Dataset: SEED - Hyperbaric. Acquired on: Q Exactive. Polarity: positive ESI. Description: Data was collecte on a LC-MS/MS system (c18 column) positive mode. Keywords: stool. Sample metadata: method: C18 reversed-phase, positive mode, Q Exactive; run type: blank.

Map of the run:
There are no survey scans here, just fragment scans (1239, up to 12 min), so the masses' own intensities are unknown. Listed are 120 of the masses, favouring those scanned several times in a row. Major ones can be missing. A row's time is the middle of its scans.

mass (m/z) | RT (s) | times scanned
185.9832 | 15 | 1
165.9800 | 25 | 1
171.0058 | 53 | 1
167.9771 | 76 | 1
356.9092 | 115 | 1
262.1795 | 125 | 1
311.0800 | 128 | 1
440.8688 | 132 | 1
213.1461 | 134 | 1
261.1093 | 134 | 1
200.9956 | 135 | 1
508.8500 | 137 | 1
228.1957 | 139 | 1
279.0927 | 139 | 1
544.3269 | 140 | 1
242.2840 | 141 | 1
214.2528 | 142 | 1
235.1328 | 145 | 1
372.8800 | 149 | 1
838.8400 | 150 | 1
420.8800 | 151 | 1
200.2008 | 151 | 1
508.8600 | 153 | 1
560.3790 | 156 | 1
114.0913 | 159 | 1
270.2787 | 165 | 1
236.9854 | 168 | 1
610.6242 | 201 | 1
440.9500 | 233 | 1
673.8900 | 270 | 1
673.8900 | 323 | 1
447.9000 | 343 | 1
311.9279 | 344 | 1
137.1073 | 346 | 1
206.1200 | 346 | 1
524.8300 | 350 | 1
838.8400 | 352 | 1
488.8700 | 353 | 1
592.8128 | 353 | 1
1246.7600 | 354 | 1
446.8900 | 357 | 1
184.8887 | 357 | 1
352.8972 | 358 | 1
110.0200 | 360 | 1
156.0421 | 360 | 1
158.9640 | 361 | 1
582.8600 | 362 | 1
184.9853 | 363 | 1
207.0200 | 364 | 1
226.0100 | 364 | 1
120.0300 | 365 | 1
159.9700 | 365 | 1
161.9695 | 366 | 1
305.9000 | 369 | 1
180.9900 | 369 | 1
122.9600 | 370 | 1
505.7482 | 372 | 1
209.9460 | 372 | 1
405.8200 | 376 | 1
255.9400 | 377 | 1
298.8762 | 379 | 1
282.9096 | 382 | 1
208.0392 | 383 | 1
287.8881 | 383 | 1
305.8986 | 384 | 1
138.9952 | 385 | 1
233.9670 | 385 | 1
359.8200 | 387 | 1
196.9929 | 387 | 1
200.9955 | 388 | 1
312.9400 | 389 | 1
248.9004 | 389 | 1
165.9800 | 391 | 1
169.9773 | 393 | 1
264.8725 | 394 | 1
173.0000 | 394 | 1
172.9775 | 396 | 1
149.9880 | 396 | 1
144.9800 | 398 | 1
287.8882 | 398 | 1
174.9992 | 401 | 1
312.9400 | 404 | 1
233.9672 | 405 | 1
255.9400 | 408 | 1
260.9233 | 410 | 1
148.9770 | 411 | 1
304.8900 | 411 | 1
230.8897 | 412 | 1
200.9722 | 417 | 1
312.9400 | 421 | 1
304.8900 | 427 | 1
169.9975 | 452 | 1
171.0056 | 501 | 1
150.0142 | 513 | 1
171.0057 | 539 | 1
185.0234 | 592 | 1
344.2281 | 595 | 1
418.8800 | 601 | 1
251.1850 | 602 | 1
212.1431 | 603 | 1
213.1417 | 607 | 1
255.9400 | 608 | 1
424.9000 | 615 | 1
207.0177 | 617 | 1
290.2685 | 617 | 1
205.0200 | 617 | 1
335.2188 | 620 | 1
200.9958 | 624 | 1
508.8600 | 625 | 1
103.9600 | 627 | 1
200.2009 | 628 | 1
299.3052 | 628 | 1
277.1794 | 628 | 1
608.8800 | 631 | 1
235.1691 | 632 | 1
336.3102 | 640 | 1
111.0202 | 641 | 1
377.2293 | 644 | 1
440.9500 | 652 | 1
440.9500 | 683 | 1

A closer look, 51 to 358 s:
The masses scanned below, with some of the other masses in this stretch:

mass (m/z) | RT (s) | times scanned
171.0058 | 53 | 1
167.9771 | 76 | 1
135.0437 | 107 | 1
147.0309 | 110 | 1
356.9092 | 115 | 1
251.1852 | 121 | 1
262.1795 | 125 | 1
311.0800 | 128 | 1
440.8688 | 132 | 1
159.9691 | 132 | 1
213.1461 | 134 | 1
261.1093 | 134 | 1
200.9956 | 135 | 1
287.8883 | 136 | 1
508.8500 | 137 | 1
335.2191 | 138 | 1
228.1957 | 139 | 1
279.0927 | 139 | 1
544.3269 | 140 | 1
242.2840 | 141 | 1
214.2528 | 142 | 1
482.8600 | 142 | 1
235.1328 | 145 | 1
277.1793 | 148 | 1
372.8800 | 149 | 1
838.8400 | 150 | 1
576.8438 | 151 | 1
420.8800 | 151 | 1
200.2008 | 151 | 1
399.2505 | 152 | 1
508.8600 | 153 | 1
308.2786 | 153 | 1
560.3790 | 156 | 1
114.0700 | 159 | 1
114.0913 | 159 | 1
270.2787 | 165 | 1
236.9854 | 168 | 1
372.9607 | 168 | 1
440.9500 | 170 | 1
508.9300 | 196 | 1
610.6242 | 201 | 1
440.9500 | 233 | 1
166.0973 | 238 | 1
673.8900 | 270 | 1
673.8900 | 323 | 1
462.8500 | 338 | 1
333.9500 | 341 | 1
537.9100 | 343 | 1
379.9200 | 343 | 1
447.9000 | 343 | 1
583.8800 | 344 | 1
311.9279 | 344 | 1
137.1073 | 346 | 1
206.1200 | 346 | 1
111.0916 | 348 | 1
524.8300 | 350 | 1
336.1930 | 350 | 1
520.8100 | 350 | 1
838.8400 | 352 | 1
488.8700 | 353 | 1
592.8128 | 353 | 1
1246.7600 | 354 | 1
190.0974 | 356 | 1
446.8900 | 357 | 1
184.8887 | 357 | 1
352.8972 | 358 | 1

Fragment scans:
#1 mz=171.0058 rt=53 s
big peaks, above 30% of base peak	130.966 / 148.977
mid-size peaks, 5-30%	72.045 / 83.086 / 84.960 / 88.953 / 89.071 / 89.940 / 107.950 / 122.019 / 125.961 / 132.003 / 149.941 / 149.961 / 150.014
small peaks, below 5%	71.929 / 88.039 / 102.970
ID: Likely inorganic or metal-containing ion.

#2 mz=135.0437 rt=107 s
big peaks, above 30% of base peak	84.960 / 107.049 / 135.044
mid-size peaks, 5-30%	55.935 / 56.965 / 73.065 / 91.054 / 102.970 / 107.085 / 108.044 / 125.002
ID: Reads as calcium adduct ion (CaC2H11N2O2+).

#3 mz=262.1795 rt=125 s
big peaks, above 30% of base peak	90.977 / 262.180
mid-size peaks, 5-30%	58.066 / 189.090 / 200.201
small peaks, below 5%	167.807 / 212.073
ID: Ion formula probably C16H24NO2+. The call may need more than this one scan.

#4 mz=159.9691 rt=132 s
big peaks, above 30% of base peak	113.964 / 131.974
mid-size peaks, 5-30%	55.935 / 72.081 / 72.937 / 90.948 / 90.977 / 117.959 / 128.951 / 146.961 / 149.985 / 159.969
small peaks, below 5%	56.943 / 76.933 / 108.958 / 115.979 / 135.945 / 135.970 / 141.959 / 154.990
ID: Likely inorganic or metal-containing ion.

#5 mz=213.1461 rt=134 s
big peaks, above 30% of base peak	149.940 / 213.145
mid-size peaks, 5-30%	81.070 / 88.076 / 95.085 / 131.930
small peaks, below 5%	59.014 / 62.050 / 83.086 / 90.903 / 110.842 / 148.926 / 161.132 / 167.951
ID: No confident match or formula.

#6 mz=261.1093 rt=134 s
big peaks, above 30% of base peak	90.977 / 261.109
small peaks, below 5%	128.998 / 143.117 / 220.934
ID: Ion formula C13H18NaO4+; adduct and structure open. Another ion of the same compound would help confirm this.

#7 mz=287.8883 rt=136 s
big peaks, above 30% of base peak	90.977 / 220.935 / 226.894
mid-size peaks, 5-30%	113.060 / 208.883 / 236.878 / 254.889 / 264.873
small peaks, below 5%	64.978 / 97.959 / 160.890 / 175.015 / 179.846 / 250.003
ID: Likely inorganic or metal-containing ion.

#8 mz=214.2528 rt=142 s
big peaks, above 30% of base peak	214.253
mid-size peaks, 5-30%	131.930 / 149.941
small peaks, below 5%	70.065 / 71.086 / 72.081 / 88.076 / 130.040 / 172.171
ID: Ion formula probably C14H32N+.

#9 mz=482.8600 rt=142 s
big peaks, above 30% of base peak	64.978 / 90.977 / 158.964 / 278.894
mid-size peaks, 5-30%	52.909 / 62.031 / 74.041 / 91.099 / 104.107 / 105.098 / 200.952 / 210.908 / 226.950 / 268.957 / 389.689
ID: Likely inorganic or metal-containing ion.

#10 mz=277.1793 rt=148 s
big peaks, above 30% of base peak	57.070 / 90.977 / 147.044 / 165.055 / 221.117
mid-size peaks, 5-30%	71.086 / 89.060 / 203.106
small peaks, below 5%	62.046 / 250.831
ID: Mass differences fit C4H8 to 221.117. Tentatively 3,5-Di-tert-butyl-4-hydroxycinnamic acid, (E)-, CC(C)(C)c1cc(C=CC(=O)O)cc(C(C)(C)C)c1O or a related isomer (C17H24O3, [M+H]+). Likely class: Cinnamic acids and derivatives.
Possible structures for C17H24O3 [M+H]+ (probability): 3,5-Di-tert-butyl-4-hydroxycinnamic acid, (E)-, CC(C)(C)c1cc(C=CC(=O)O)cc(C(C)(C)C)c1O (41%); 6,8-ditert-butyl-2-hydroxy-2,3-dihydrochromen-4-one, CC(C)(C)c1cc2c(c(C(C)(C)C)c1)OC(O)CC2=O (4%); not listed (55%)

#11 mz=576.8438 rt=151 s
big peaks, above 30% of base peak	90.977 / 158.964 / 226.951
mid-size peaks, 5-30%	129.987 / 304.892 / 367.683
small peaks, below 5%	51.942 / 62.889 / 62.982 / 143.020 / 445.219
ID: Likely inorganic or metal-containing ion.

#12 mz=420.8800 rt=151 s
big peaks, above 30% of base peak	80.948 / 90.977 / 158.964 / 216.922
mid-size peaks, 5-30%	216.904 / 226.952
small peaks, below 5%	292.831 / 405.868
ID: Likely inorganic or metal-containing ion.

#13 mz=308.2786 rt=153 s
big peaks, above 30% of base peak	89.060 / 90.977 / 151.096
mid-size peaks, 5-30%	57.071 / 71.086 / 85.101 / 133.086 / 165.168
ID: Ion C16H38NO4+, likely [M+NH4]+ of C16H34O4; structure open. Likely class: Organooxygen compounds.
Possible structures for C16H34O4 [M+NH4]+ (probability): 2-[2-(2-decoxyethoxy)ethoxy]ethanol, CCCCCCCCCCOCCOCCOCCO (49%); 2-[2-[2-(8-methylnonoxy)ethoxy]ethoxy]ethanol, CC(C)CCCCCCCOCCOCCOCCO (14%); 2-[2-[2-(3-methylnonoxy)ethoxy]ethoxy]ethanol, CCCCCCC(C)CCOCCOCCOCCO (6%); 2-[2-[2-(7-methylnonoxy)ethoxy]ethoxy]ethanol, CCC(C)CCCCCCOCCOCCOCCO (4%); not listed (27%)

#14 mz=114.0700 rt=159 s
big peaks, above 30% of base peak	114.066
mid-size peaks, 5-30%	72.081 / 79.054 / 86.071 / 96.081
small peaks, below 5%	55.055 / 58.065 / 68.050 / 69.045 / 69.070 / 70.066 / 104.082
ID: Unassigned.

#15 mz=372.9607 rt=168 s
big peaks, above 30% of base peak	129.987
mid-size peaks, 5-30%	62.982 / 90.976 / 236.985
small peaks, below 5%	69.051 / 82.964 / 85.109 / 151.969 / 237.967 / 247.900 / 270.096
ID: Likely inorganic or metal-containing ion.

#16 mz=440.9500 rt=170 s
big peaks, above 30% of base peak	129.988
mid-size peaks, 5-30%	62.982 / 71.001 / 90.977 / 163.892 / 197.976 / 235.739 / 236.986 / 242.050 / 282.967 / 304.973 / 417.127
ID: Likely inorganic or metal-containing ion.

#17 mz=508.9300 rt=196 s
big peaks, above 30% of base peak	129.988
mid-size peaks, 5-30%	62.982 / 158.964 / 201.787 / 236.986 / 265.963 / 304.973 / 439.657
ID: Likely inorganic or metal-containing ion.

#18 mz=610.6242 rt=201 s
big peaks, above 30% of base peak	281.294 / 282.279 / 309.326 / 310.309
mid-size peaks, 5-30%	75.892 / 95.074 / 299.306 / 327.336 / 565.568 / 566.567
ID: Mass differences fit C2H7N to 565.568. Tentative formulas, best first: C38H80N3O2+ 0.80. The first would be C38H79N3O2 as [M+H]+.

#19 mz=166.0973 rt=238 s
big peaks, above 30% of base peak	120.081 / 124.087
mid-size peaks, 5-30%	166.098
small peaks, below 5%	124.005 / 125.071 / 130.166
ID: Mass differences fit C2H2O to 124.087. Ion C8H12N3O+, likely [M+H]+ of C8H11N3O; structure open.

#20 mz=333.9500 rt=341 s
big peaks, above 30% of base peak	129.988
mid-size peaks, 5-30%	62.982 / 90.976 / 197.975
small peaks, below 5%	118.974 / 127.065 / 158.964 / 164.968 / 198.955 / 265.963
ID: Likely inorganic or metal-containing ion.

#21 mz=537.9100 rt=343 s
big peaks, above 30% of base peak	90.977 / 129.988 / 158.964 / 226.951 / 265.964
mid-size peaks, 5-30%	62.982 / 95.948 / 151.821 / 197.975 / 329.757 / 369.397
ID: Likely inorganic or metal-containing ion.

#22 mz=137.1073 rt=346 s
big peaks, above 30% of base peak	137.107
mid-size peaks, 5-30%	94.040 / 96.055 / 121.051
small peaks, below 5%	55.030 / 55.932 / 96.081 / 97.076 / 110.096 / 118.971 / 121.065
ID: Mass differences fit HCN to 110.096. Ion formula probably C8H13N2+.

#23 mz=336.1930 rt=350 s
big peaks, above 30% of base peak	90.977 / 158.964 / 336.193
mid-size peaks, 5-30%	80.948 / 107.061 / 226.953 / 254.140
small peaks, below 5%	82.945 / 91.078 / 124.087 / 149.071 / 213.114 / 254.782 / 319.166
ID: No annotation.

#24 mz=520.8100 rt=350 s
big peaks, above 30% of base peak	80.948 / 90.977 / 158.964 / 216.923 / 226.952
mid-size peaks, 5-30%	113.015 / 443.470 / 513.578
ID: Likely inorganic or metal-containing ion.

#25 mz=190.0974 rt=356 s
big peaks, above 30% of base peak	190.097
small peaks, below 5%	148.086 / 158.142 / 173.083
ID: Mass differences fit C2H2O to 148.086. Ion formula probably C10H12N3O+.

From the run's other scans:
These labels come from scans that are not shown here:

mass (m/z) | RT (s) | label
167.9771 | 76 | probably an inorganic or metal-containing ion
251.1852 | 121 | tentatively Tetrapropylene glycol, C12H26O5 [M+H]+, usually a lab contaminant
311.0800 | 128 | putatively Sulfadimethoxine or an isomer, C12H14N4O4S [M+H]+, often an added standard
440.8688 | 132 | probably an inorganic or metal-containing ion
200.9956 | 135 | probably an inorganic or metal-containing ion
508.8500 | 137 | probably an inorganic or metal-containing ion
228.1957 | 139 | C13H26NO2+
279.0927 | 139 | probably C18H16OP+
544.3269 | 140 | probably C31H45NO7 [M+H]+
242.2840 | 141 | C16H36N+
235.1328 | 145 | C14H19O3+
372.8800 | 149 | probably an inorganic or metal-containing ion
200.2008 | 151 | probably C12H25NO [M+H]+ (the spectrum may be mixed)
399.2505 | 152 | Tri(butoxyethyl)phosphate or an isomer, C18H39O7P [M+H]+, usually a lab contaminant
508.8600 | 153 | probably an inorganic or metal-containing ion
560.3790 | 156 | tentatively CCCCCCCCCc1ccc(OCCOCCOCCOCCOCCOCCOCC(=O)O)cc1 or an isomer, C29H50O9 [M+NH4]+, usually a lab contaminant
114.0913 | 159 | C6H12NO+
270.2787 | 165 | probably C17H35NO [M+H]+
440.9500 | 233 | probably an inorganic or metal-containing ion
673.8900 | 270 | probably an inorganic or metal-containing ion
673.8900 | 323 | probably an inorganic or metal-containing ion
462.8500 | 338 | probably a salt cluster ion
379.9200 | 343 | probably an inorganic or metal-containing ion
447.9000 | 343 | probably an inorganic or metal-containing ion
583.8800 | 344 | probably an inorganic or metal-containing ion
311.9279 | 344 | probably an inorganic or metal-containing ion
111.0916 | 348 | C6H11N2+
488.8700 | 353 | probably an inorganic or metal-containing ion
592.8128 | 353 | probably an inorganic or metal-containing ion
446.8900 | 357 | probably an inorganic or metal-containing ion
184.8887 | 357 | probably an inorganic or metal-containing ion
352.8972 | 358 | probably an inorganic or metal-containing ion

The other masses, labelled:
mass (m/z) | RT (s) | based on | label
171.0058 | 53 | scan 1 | probably an inorganic or metal-containing ion
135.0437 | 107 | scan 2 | probably a calcium adduct ion
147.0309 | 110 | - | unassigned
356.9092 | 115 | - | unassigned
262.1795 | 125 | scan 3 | tentatively C16H24NO2+
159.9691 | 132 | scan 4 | probably an inorganic or metal-containing ion
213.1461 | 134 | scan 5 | unassigned
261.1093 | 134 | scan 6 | probably C13H18NaO4+
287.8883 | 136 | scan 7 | probably an inorganic or metal-containing ion
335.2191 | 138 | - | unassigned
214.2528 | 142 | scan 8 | tentatively C14H32N+
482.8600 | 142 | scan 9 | probably an inorganic or metal-containing ion
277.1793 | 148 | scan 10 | tentatively 3,5-Di-tert-butyl-4-hydroxycinnamic acid, (E)- or an isomer, C17H24O3 [M+H]+, usually a lab contaminant
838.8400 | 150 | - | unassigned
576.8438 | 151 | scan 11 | probably an inorganic or metal-containing ion
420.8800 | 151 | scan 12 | probably an inorganic or metal-containing ion
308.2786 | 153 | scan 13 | probably C16H34O4 [M+NH4]+
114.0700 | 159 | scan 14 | unassigned
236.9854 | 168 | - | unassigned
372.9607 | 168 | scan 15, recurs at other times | probably an inorganic or metal-containing ion (perhaps background, or a peak's tail)
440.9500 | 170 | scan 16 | probably an inorganic or metal-containing ion
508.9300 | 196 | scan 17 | probably an inorganic or metal-containing ion
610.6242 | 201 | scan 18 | unassigned
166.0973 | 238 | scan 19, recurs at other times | probably C8H11N3O [M+H]+ (perhaps background, or a peak's tail)
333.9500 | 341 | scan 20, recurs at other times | probably an inorganic or metal-containing ion (perhaps background, or a peak's tail)
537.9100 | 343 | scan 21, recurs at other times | probably an inorganic or metal-containing ion (perhaps background, or a peak's tail)
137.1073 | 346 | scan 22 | tentatively C8H13N2+
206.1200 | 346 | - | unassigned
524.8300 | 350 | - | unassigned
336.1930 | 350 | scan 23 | unassigned
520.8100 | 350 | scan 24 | probably an inorganic or metal-containing ion
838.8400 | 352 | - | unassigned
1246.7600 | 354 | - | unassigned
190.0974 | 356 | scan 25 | tentatively C10H12N3O+